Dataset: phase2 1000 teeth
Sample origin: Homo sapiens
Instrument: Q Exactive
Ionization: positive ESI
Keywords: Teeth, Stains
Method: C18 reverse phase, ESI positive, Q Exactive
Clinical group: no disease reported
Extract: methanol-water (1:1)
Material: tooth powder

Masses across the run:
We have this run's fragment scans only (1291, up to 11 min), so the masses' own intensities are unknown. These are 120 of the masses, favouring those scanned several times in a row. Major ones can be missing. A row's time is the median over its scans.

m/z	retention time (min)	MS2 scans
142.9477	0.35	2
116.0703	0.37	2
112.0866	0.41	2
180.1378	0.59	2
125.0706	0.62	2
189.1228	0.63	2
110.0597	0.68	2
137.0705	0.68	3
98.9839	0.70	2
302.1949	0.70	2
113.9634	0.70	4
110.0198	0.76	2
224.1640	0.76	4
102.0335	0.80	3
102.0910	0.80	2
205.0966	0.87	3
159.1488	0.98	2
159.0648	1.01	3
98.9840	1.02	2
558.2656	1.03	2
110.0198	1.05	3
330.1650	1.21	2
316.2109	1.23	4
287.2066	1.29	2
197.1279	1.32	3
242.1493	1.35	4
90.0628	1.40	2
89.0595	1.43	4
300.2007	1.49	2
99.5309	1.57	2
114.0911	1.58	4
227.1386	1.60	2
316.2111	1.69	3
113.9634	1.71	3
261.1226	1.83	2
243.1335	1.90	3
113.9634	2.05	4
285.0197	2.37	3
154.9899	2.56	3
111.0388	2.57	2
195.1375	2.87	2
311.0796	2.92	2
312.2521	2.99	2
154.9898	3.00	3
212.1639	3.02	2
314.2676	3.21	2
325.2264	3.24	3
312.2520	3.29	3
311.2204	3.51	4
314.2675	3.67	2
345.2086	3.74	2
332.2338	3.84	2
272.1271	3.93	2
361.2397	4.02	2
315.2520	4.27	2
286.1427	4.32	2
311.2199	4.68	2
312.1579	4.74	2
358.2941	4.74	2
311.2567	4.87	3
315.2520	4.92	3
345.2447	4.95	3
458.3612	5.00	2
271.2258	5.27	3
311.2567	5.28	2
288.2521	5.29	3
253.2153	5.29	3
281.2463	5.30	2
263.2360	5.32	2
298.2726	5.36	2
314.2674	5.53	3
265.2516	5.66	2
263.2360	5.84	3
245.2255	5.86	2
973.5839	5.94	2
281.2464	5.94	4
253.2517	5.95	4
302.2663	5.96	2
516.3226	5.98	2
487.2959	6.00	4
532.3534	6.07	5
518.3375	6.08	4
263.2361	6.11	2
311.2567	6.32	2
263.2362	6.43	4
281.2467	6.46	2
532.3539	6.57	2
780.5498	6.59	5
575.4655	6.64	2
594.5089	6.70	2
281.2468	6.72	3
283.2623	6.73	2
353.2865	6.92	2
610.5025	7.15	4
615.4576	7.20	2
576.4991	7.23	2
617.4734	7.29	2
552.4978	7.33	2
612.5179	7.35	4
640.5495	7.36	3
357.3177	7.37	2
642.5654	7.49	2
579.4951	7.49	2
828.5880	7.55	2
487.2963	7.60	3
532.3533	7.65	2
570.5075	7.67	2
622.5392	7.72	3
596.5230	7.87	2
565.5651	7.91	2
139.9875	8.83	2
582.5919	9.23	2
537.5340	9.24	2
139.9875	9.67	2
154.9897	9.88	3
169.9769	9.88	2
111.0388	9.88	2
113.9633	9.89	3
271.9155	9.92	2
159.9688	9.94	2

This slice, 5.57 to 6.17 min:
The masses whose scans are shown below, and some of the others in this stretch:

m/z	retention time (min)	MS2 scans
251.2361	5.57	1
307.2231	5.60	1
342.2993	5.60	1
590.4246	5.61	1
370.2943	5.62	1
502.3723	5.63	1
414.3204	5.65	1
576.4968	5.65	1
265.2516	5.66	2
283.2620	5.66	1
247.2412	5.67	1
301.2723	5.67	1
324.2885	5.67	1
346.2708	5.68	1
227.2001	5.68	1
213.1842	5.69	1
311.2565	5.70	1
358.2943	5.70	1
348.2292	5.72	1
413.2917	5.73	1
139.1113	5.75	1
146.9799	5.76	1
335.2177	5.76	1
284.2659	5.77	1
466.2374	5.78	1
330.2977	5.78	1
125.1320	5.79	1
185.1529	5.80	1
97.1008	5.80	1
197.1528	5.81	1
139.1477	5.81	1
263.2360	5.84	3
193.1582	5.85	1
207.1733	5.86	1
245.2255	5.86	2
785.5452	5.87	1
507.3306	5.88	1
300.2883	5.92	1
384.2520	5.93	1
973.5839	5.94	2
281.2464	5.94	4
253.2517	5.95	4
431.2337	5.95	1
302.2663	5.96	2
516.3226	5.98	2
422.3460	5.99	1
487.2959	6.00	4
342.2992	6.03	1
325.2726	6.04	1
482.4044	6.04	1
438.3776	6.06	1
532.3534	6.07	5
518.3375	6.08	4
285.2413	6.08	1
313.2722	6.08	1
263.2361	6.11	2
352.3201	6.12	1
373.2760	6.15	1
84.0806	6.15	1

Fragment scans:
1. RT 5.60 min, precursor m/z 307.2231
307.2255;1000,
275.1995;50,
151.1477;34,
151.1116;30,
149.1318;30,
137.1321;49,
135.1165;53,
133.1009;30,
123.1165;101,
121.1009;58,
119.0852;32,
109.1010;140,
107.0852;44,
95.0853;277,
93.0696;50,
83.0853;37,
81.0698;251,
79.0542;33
Ion formula C17H32NaO3+; adduct and structure open. This ion alone may not settle the call.
Assigned peaks:
  m/z 307.2255 C17H32NaO3+ precursor
  m/z 151.1477 C11H19+
  m/z 151.1116 C10H15O+
  m/z 149.1318 C11H17+
  m/z 137.1321 C10H17+
  m/z 135.1165 C10H15+
  m/z 133.1009 C10H13+
  m/z 119.0852 C9H11+
  m/z 109.1010 C8H13+
  m/z 107.0852 C8H11+
  m/z 95.0853 C7H11+
  m/z 93.0696 C7H9+
  m/z 83.0853 C6H11+
  m/z 81.0698 C6H9+
  m/z 79.0542 C6H7+

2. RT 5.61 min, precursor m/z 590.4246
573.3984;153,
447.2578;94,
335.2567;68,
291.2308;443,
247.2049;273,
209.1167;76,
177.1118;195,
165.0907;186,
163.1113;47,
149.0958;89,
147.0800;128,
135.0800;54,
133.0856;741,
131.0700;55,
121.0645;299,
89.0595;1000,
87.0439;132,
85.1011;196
Tentatively CCCCCCCCCc1ccc(OCCOCCOCCOCCOCCOCCOCCOCCO)cc1 or a related isomer (C31H56O9, [M+NH4]+). Class: Phenol ethers.
Assigned peaks:
  m/z 573.3984 C31H57O9+ (loss of NH3)
  m/z 447.2578 C22H39O9+
  m/z 291.2308 C19H31O2+
  m/z 247.2049 C17H27O+
  m/z 209.1167 C12H17O3+
  m/z 165.0907 C10H13O2+
  m/z 163.1113 C11H15O+
  m/z 149.0958 C10H13O+
  m/z 147.0800 C10H11O+
  m/z 135.0800 C9H11O+
  m/z 131.0700 C6H11O3+
  m/z 121.0645 C8H9O+
  m/z 87.0439 C4H7O2+
  m/z 85.1011 C6H13+
Chance of each structure for C31H56O9 [M+NH4]+:
  CCCCCCCCCc1ccc(OCCOCCOCCOCCOCCOCCOCCOCCO)cc1 0.30
  CCCCCCC(C)(C)c1ccc(OCCOCCOCCOCCOCCOCCOCCOCCO)cc1 0.20
  none of these 0.50

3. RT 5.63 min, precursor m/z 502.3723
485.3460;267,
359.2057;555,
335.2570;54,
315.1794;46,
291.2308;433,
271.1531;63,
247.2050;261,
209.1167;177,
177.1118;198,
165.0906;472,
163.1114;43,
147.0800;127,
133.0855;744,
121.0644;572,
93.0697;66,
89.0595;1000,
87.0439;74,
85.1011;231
C27H52NO7+; most likely C27H48O7 as [M+NH4]+. No structure assigned. Class: Benzene and substituted derivatives.
Assigned peaks:
  m/z 485.3460 C27H49O7+ (loss of NH3)
  m/z 359.2057 C18H31O7+
  m/z 315.1794 C16H27O6+
  m/z 271.1531 C14H23O5+
  m/z 247.2050 C17H27O+
  m/z 209.1167 C12H17O3+
  m/z 165.0906 C10H13O2+
  m/z 163.1114 C11H15O+
  m/z 147.0800 C10H11O+
  m/z 121.0644 C8H9O+
  m/z 93.0697 C7H9+
  m/z 87.0439 C4H7O2+
  m/z 85.1011 C6H13+
Chance of each structure for C27H48O7 [M+NH4]+:
  CCCCCCC(C)(C)c1ccc(OCCOCCOCCOCCOCCOCCO)cc1 0.21
  CCCCCCCCCc1ccc(OCCOCCOCCOCCOCCOCCO)cc1 0.14
  none of these 0.65

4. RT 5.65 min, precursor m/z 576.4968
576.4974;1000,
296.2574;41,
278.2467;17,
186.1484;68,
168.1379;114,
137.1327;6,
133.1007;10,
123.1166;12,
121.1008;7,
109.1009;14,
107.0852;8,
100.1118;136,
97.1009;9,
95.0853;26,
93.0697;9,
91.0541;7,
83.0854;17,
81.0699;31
Ion formula C36H66NO4+; adduct and structure open. Class: Fatty Acyls.
Assigned peaks:
  m/z 576.4974 C36H66NO4+ precursor
  m/z 296.2574 C18H34NO2+
  m/z 278.2467 C18H32NO+
  m/z 186.1484 C10H20NO2+
  m/z 168.1379 C10H18NO+
  m/z 137.1327 C10H17+
  m/z 133.1007 C10H13+
  m/z 109.1009 C8H13+
  m/z 107.0852 C8H11+
  m/z 100.1118 C6H14N+
  m/z 97.1009 C7H13+
  m/z 95.0853 C7H11+
  m/z 93.0697 C7H9+
  m/z 91.0541 C7H7+
  m/z 83.0854 C6H11+
  m/z 81.0699 C6H9+

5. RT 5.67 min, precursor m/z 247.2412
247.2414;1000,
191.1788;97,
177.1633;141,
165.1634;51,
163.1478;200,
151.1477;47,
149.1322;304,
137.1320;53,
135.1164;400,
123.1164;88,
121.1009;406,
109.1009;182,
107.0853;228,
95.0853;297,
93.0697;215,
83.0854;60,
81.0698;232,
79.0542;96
Ion formula C18H31+; adduct and structure open.
Assigned peaks:
  m/z 247.2414 C18H31+ precursor
  m/z 191.1788 C14H23+ (loss of C4H8)
  m/z 177.1633 C13H21+ (loss of C5H10)
  m/z 165.1634 C12H21+ (loss of C6H10)
  m/z 163.1478 C12H19+ (loss of C6H12)
  m/z 151.1477 C11H19+ (loss of C7H12)
  m/z 149.1322 C11H17+ (loss of C7H14)
  m/z 137.1320 C10H17+
  m/z 135.1164 C10H15+
  m/z 109.1009 C8H13+
  m/z 107.0853 C8H11+
  m/z 95.0853 C7H11+
  m/z 93.0697 C7H9+
  m/z 83.0854 C6H11+
  m/z 81.0698 C6H9+
  m/z 79.0542 C6H7+

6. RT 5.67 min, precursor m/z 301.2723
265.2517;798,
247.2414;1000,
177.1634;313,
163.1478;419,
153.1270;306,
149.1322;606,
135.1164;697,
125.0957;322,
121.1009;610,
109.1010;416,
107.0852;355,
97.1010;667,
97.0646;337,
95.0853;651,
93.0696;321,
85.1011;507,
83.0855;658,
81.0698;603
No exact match. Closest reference: 16-hydroxypalmitic acid, O=C(O)CCCCCCCCCCCCCCCO ([M+H]+ 273.2424), shifted by +28.0313 (+C2H4). That gives C18H36O3 ([M+H]+). Most simply C2H4 more (chain two carbons longer, or two methyls), position undetermined. The scaffold is a hypothesis.
Assigned peaks:
  m/z 265.2517 C18H33O+ (loss of 2 H2O)
  m/z 247.2414 C18H31+ (loss of 3 H2O)
  m/z 163.1478 C12H19+
  m/z 153.1270 C10H17O+
  m/z 149.1322 C11H17+
  m/z 135.1164 C10H15+
  m/z 125.0957 C8H13O+
  m/z 109.1010 C8H13+
  m/z 107.0852 C8H11+
  m/z 97.1010 C7H13+
  m/z 97.0646 C6H9O+
  m/z 95.0853 C7H11+
  m/z 93.0696 C7H9+
  m/z 85.1011 C6H13+
  m/z 83.0855 C6H11+
  m/z 81.0698 C6H9+

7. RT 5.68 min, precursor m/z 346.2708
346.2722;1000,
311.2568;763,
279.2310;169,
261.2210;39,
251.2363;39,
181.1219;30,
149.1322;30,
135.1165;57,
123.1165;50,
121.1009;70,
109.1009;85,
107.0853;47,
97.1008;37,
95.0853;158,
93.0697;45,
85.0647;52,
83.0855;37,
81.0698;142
Ion formula C20H37NNaO2+; adduct and structure open. This ion alone may not settle the call.
Assigned peaks:
  m/z 346.2722 C20H37NNaO2+ precursor
  m/z 279.2310 C18H31O2+ (loss of C2H6NNa)
  m/z 261.2210 C18H29O+
  m/z 251.2363 C17H31O+ (loss of C3H6NNaO)
  m/z 135.1165 C10H15+
  m/z 109.1009 C8H13+
  m/z 107.0853 C8H11+
  m/z 97.1008 C7H13+
  m/z 95.0853 C7H11+
  m/z 93.0697 C7H9+
  m/z 85.0647 C5H9O+
  m/z 83.0855 C6H11+
  m/z 81.0698 C6H9+

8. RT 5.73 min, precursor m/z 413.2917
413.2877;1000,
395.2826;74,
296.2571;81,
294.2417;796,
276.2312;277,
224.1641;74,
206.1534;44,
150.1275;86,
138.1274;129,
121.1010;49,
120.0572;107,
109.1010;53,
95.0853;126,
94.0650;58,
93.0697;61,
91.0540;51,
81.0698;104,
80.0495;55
Tentative formulas, best first: C23H42ClN2O2+, score 0.20. Low-mass fragments fit 150.1275 C10H16N+, 138.1274 C9H16N+, 109.1010 C8H13+, 95.0853 C7H11+, 94.0650 C6H8N+, 93.0697 C7H9+, 91.0540 C7H7+, 81.0698 C6H9+, 80.0495 C5H6N+.

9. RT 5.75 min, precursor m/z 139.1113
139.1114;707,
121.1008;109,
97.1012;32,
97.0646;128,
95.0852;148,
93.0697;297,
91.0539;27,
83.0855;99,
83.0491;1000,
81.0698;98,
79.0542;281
Ion formula C9H15O+; adduct and structure open.
Assigned peaks:
  m/z 139.1114 C9H15O+ precursor
  m/z 97.0646 C6H9O+ (loss of C3H6)
  m/z 95.0852 C7H11+ (loss of C2H4O)
  m/z 93.0697 C7H9+ (loss of C2H6O)
  m/z 83.0855 C6H11+ (loss of C3H4O)
  m/z 83.0491 C5H7O+ (loss of C4H8)
  m/z 81.0698 C6H9+ (loss of C3H6O)
  m/z 79.0542 C6H7+ (loss of C3H8O)

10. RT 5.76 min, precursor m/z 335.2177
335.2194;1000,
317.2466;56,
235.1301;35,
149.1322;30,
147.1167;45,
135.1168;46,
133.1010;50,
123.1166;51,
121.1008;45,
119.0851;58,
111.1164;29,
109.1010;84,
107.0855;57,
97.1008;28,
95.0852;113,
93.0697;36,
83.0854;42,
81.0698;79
C18H32NaO4+; most likely C18H32O4 as [M+Na]+. No structure assigned.
Assigned peaks:
  m/z 335.2194 C18H32NaO4+ precursor
  m/z 235.1301 C12H20NaO3+
  m/z 149.1322 C11H17+
  m/z 147.1167 C11H15+
  m/z 135.1168 C10H15+
  m/z 133.1010 C10H13+
  m/z 119.0851 C9H11+
  m/z 111.1164 C8H15+
  m/z 109.1010 C8H13+
  m/z 107.0855 C8H11+
  m/z 97.1008 C7H13+
  m/z 95.0852 C7H11+
  m/z 93.0697 C7H9+
  m/z 83.0854 C6H11+
  m/z 81.0698 C6H9+

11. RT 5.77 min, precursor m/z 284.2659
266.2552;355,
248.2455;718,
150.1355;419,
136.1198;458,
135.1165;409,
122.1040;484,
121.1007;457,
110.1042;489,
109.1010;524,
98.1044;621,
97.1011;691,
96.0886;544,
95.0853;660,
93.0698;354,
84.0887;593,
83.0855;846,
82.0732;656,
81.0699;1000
Ion formula C18H35O2+; adduct and structure open. What was isolated is the M+1 isotope of that ion.

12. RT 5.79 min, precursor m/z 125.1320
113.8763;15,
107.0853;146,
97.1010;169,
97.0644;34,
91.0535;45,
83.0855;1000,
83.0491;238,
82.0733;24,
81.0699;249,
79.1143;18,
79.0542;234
Ion formula C9H17+; adduct and structure open.
Assigned peaks:
  m/z 97.1010 C7H13+ (loss of C2H4)
  m/z 83.0855 C6H11+ (loss of C3H6)
  m/z 81.0699 C6H9+ (loss of C3H8)

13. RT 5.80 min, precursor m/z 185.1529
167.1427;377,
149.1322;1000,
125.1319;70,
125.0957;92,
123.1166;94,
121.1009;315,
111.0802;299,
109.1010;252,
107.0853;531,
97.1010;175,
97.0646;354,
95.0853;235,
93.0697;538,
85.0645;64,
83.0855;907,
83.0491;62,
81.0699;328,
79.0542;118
[M+H]+ of delta-Undecalactone (C11H20O2); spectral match. CCCCCCC1CCCC(=O)O1 Ambiguous: gamma-Undecalactone (CCCCCCCC1CCC(=O)O1) fits too. Class: Organoheterocyclic compounds > Lactones.
Assigned peaks:
  m/z 167.1427 C11H19O+ (loss of H2O)
  m/z 149.1322 C11H17+ (loss of 2 H2O)
  m/z 125.0957 C8H13O+ (loss of C3H8O)
  m/z 111.0802 C7H11O+ (loss of C4H10O)
  m/z 109.1010 C8H13+ (loss of C3H8O2)
  m/z 107.0853 C8H11+
  m/z 97.0646 C6H9O+ (loss of C5H12O)
  m/z 95.0853 C7H11+ (loss of C4H10O2)
  m/z 93.0697 C7H9+
  m/z 83.0855 C6H11+
  m/z 81.0699 C6H9+

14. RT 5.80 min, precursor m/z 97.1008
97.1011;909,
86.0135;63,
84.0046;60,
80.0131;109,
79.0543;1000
Best ion formula, uncertain: C7H13+.

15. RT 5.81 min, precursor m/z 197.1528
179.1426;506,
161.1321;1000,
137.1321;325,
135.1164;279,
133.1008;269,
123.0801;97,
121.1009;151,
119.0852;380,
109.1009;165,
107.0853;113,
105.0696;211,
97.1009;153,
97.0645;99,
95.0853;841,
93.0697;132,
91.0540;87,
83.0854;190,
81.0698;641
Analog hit: 3-hydroxylauric acid | CCCCCCCCCC(O)CC(=O)O | [M+H-H2O]+ | delta -2.0157 | -H2. Ion formula C12H21O2+. The scaffold is a hypothesis.
Assigned peaks:
  m/z 179.1426 C12H19O+ (loss of H2O)
  m/z 161.1321 C12H17+ (loss of 2 H2O)
  m/z 137.1321 C10H17+ (loss of C2H4O2)
  m/z 135.1164 C10H15+ (loss of C2H6O2)
  m/z 133.1008 C10H13+
  m/z 123.0801 C8H11O+ (loss of C4H10O)
  m/z 119.0852 C9H11+
  m/z 109.1009 C8H13+ (loss of C4H8O2)
  m/z 107.0853 C8H11+ (loss of C4H10O2)
  m/z 105.0696 C8H9+
  m/z 97.1009 C7H13+
  m/z 97.0645 C6H9O+
  m/z 95.0853 C7H11+
  m/z 93.0697 C7H9+
  m/z 91.0540 C7H7+
  m/z 83.0854 C6H11+
  m/z 81.0698 C6H9+

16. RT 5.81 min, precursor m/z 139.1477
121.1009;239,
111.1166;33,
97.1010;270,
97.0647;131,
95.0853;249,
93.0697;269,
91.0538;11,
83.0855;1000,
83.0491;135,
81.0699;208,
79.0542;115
Ion formula C10H19+; adduct and structure open.
Assigned peaks:
  m/z 97.1010 C7H13+ (loss of C3H6)
  m/z 95.0853 C7H11+ (loss of C3H8)
  m/z 83.0855 C6H11+ (loss of C4H8)
  m/z 81.0699 C6H9+ (loss of C4H10)

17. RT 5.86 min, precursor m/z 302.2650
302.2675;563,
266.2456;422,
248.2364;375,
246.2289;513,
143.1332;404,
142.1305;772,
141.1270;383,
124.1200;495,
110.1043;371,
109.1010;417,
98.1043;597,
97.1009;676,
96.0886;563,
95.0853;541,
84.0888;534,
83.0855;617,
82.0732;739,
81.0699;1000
Low-mass fragments fit 97.1009 C7H13+, 95.0853 C7H11+, 83.0855 C6H11+, 81.0699 C6H9+.

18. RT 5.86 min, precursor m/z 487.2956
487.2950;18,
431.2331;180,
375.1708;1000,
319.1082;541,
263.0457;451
[M+H]+ of C29H43O4P; best candidate, uncertain: CC(C)(C)c1cc2c(c(C(C)(C)C)c1)OP(=O)(O)Oc1c(cc(C(C)(C)C)cc1C(C)(C)C)C2. Class: Organic phosphoric acids and derivatives.
Assigned peaks:
  m/z 487.2950 C29H44O4P+ precursor
  m/z 431.2331 C25H36O4P+ (loss of C4H8)
  m/z 375.1708 C21H28O4P+
  m/z 319.1082 C17H20O4P+
  m/z 263.0457 C13H12O4P+
Chance of each structure for C29H43O4P [M+H]+:
  CC(C)(C)c1cc2c(c(C(C)(C)C)c1)OP(=O)(O)Oc1c(cc(C(C)(C)C)cc1C(C)(C)C)C2 0.54
  CC(C)(C)c1ccc2c(C(C)(C)C)c1Cc1c(C(C)(C)C)ccc(c1C(C)(C)C)OP(=O)(O)O2 0.04
  COP1(=O)Oc2c(cc(C(C)(C)C)cc2C(C)(C)C)-c2cc(C(C)(C)C)cc(C(C)(C)C)c2O1 0.04
  CC(C)(C)c1cc2c(c(C(C)(C)C)c1)Cc1c(cc(C(C)(C)C)cc1C(C)(C)C)OP(=O)(O)O2 0.04
  none of these 0.34

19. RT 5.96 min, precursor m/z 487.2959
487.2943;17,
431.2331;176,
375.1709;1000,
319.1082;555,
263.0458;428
[M+H]+ of C29H43O4P; best candidate, uncertain: CC(C)(C)c1cc2c(c(C(C)(C)C)c1)OP(=O)(O)Oc1c(cc(C(C)(C)C)cc1C(C)(C)C)C2. Class: Organic phosphoric acids and derivatives.
Assigned peaks:
  m/z 487.2943 C29H44O4P+ precursor
  m/z 431.2331 C25H36O4P+ (loss of C4H8)
  m/z 375.1709 C21H28O4P+
  m/z 319.1082 C17H20O4P+
  m/z 263.0458 C13H12O4P+
Chance of each structure for C29H43O4P [M+H]+:
  CC(C)(C)c1cc2c(c(C(C)(C)C)c1)OP(=O)(O)Oc1c(cc(C(C)(C)C)cc1C(C)(C)C)C2 0.54
  CC(C)(C)c1ccc2c(C(C)(C)C)c1Cc1c(C(C)(C)C)ccc(c1C(C)(C)C)OP(=O)(O)O2 0.04
  COP1(=O)Oc2c(cc(C(C)(C)C)cc2C(C)(C)C)-c2cc(C(C)(C)C)cc(C(C)(C)C)c2O1 0.04
  CC(C)(C)c1cc2c(c(C(C)(C)C)c1)Cc1c(cc(C(C)(C)C)cc1C(C)(C)C)OP(=O)(O)O2 0.04
  none of these 0.34

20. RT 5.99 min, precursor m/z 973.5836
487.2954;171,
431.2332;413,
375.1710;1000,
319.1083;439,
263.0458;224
Comes out with scan 18, and together they fit one molecule, C29H43O4P, as [M+H]+ there and [2M+H]+ here. The ion is then C58H87O8P2+.
Assigned peaks:
  m/z 431.2332 C25H36O4P+
  m/z 375.1710 C21H28O4P+
  m/z 319.1083 C17H20O4P+
  m/z 263.0458 C13H12O4P+

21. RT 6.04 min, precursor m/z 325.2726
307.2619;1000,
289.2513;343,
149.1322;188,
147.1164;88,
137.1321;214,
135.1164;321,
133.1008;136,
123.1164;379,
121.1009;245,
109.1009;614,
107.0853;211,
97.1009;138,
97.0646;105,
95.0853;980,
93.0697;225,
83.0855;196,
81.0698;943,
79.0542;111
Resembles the [M+H]+ spectrum of FA 20:2 (m/z 309.2788); the precursor differs by +O. That gives C20H36O3 ([M+H]+). Most simply an extra oxygen (hydroxylated or oxidized form), position undetermined. The link is tentative.
Assigned peaks:
  m/z 307.2619 C20H35O2+ (loss of H2O)
  m/z 289.2513 C20H33O+ (loss of 2 H2O)
  m/z 149.1322 C11H17+
  m/z 147.1164 C11H15+
  m/z 137.1321 C10H17+
  m/z 135.1164 C10H15+
  m/z 133.1008 C10H13+
  m/z 109.1009 C8H13+
  m/z 107.0853 C8H11+
  m/z 97.1009 C7H13+
  m/z 97.0646 C6H9O+
  m/z 95.0853 C7H11+
  m/z 93.0697 C7H9+
  m/z 83.0855 C6H11+
  m/z 81.0698 C6H9+
  m/z 79.0542 C6H7+

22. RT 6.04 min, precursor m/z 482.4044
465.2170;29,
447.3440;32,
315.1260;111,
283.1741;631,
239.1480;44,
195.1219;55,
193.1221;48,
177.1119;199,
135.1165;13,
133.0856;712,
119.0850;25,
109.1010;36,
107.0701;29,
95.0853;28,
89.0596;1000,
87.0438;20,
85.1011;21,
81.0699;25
C25H56NO7+; most likely C25H52O7 as [M+NH4]+. No structure assigned. Class: Organooxygen compounds.
Assigned peaks:
  m/z 283.1741 C12H27O7+
  m/z 239.1480 C10H23O6+
  m/z 195.1219 C8H19O5+
  m/z 193.1221 C12H17O2+
Chance of each structure for C25H52O7 [M+NH4]+:
  CCCCCCCCCCCCCOCCOCCOCCOCCOCCOCCO 0.28
  CCCCCCCCCCCC(C)OCCOCCOCCOCCOCCOCCO (in silico) 0.06
  none of these 0.66

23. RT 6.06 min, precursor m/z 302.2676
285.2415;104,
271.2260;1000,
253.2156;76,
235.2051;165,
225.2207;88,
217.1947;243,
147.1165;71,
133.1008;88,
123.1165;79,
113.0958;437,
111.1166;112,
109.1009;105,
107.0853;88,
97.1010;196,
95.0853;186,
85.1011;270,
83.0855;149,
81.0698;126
Ion formula C17H36NO3+; adduct and structure open.
Assigned peaks:
  m/z 285.2415 C17H33O3+ (loss of NH3)
  m/z 271.2260 C16H31O3+ (loss of CH5N)
  m/z 253.2156 C16H29O2+
  m/z 235.2051 C16H27O+
  m/z 225.2207 C15H29O+ (loss of C2H7NO2)
  m/z 217.1947 C16H25+
  m/z 147.1165 C11H15+
  m/z 133.1008 C10H13+
  m/z 113.0958 C7H13O+
  m/z 111.1166 C8H15+
  m/z 109.1009 C8H13+
  m/z 107.0853 C8H11+
  m/z 97.1010 C7H13+
  m/z 95.0853 C7H11+
  m/z 85.1011 C6H13+
  m/z 83.0855 C6H11+
  m/z 81.0698 C6H9+

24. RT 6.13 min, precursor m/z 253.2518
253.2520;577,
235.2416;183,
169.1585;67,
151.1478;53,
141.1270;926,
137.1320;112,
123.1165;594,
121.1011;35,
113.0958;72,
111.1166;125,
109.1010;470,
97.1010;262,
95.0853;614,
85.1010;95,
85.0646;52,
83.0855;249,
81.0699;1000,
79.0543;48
Ion formula C17H33O+; adduct and structure open.
Assigned peaks:
  m/z 253.2520 C17H33O+ precursor
  m/z 235.2416 C17H31+ (loss of H2O)
  m/z 169.1585 C11H21O+ (loss of C6H12)
  m/z 151.1478 C11H19+
  m/z 141.1270 C9H17O+
  m/z 137.1320 C10H17+
  m/z 113.0958 C7H13O+
  m/z 111.1166 C8H15+
  m/z 109.1010 C8H13+
  m/z 97.1010 C7H13+
  m/z 95.0853 C7H11+
  m/z 85.1010 C6H13+
  m/z 85.0646 C5H9O+
  m/z 83.0855 C6H11+
  m/z 81.0699 C6H9+
  m/z 79.0543 C6H7+

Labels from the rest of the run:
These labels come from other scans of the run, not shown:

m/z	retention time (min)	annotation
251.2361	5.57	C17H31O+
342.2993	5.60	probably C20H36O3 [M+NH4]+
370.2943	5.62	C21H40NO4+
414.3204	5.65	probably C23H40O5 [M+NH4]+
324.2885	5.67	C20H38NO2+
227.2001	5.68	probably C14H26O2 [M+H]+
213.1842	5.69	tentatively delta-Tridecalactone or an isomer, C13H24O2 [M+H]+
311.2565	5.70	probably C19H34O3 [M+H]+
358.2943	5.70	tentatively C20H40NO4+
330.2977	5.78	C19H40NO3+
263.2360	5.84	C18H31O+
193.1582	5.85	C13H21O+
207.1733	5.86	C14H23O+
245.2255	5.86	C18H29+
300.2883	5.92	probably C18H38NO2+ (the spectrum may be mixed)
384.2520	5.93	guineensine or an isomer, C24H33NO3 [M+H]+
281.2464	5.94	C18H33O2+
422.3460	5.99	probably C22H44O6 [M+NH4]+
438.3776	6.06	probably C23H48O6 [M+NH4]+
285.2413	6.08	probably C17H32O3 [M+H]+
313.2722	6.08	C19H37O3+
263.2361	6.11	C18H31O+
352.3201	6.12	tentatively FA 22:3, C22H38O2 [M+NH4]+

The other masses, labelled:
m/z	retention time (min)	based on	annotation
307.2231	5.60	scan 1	probably C17H32NaO3+
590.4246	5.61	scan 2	tentatively CCCCCCCCCc1ccc(OCCOCCOCCOCCOCCOCCOCCOCCO)cc1 or an isomer, C31H56O9 [M+NH4]+, usually a lab contaminant
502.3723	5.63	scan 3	probably C27H48O7 [M+NH4]+
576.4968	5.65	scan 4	C36H66NO4+
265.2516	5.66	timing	probably [M+H-2H2O]+ of the molecule that gives 301.2723 (C18H36O3)
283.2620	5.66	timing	probably [M+H-H2O]+ of the molecule that gives 301.2723 (C18H36O3)
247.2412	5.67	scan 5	C18H31+
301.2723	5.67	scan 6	probably C18H36O3 [M+H]+
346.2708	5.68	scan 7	probably C20H37NNaO2+
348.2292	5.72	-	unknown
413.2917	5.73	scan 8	unknown
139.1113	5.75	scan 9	C9H15O+
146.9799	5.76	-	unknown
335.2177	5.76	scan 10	probably C18H32O4 [M+Na]+
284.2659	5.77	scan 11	perhaps an isotope peak of C18H35O2+
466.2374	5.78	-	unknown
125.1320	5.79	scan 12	C9H17+
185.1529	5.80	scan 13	putatively delta-Undecalactone or an isomer, C11H20O2 [M+H]+
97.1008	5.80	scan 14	tentatively C7H13+
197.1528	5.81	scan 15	C12H21O2+
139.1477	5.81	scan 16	C10H19+
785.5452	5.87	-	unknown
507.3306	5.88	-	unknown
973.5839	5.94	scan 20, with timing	probably [2M+H]+ of the molecule that gives 487.2959 (C29H43O4P), usually a lab contaminant
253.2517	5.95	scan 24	C17H33O+
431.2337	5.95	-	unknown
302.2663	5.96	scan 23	C17H36NO3+
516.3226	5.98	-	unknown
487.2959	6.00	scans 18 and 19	tentatively CC(C)(C)c1cc2c(c(C(C)(C)C)c1)OP(=O)(O)Oc1c(cc(C(C)(C)C)cc1C(C)(C)C)C2, C29H43O4P [M+H]+, usually a lab contaminant
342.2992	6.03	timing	probably [M+NH4]+ of the molecule that gives 325.2726 (C20H36O3)
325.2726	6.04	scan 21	probably C20H36O3 [M+H]+
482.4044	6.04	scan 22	probably C25H52O7 [M+NH4]+
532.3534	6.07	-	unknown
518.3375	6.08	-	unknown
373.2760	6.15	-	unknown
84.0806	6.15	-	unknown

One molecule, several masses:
- At 5.67 min, 3 masses probably come from one molecule, C18H36O3: 301.2723 [M+H]+, 283.2620 [M+H-H2O]+ and 265.2516 [M+H-2H2O]+.
- At 6.00 min, 2 masses probably come from one molecule, tentatively CC(C)(C)c1cc2c(c(C(C)(C)C)c1)OP(=O)(O)Oc1c(cc(C(C)(C)C)cc1C(C)(C)C)C2 (C29H43O4P), usually a lab contaminant: 487.2959 [M+H]+ and 973.5839 [2M+H]+.
- At 6.04 min, 2 masses probably come from one molecule, C20H36O3: 325.2726 [M+H]+ and 342.2992 [M+NH4]+.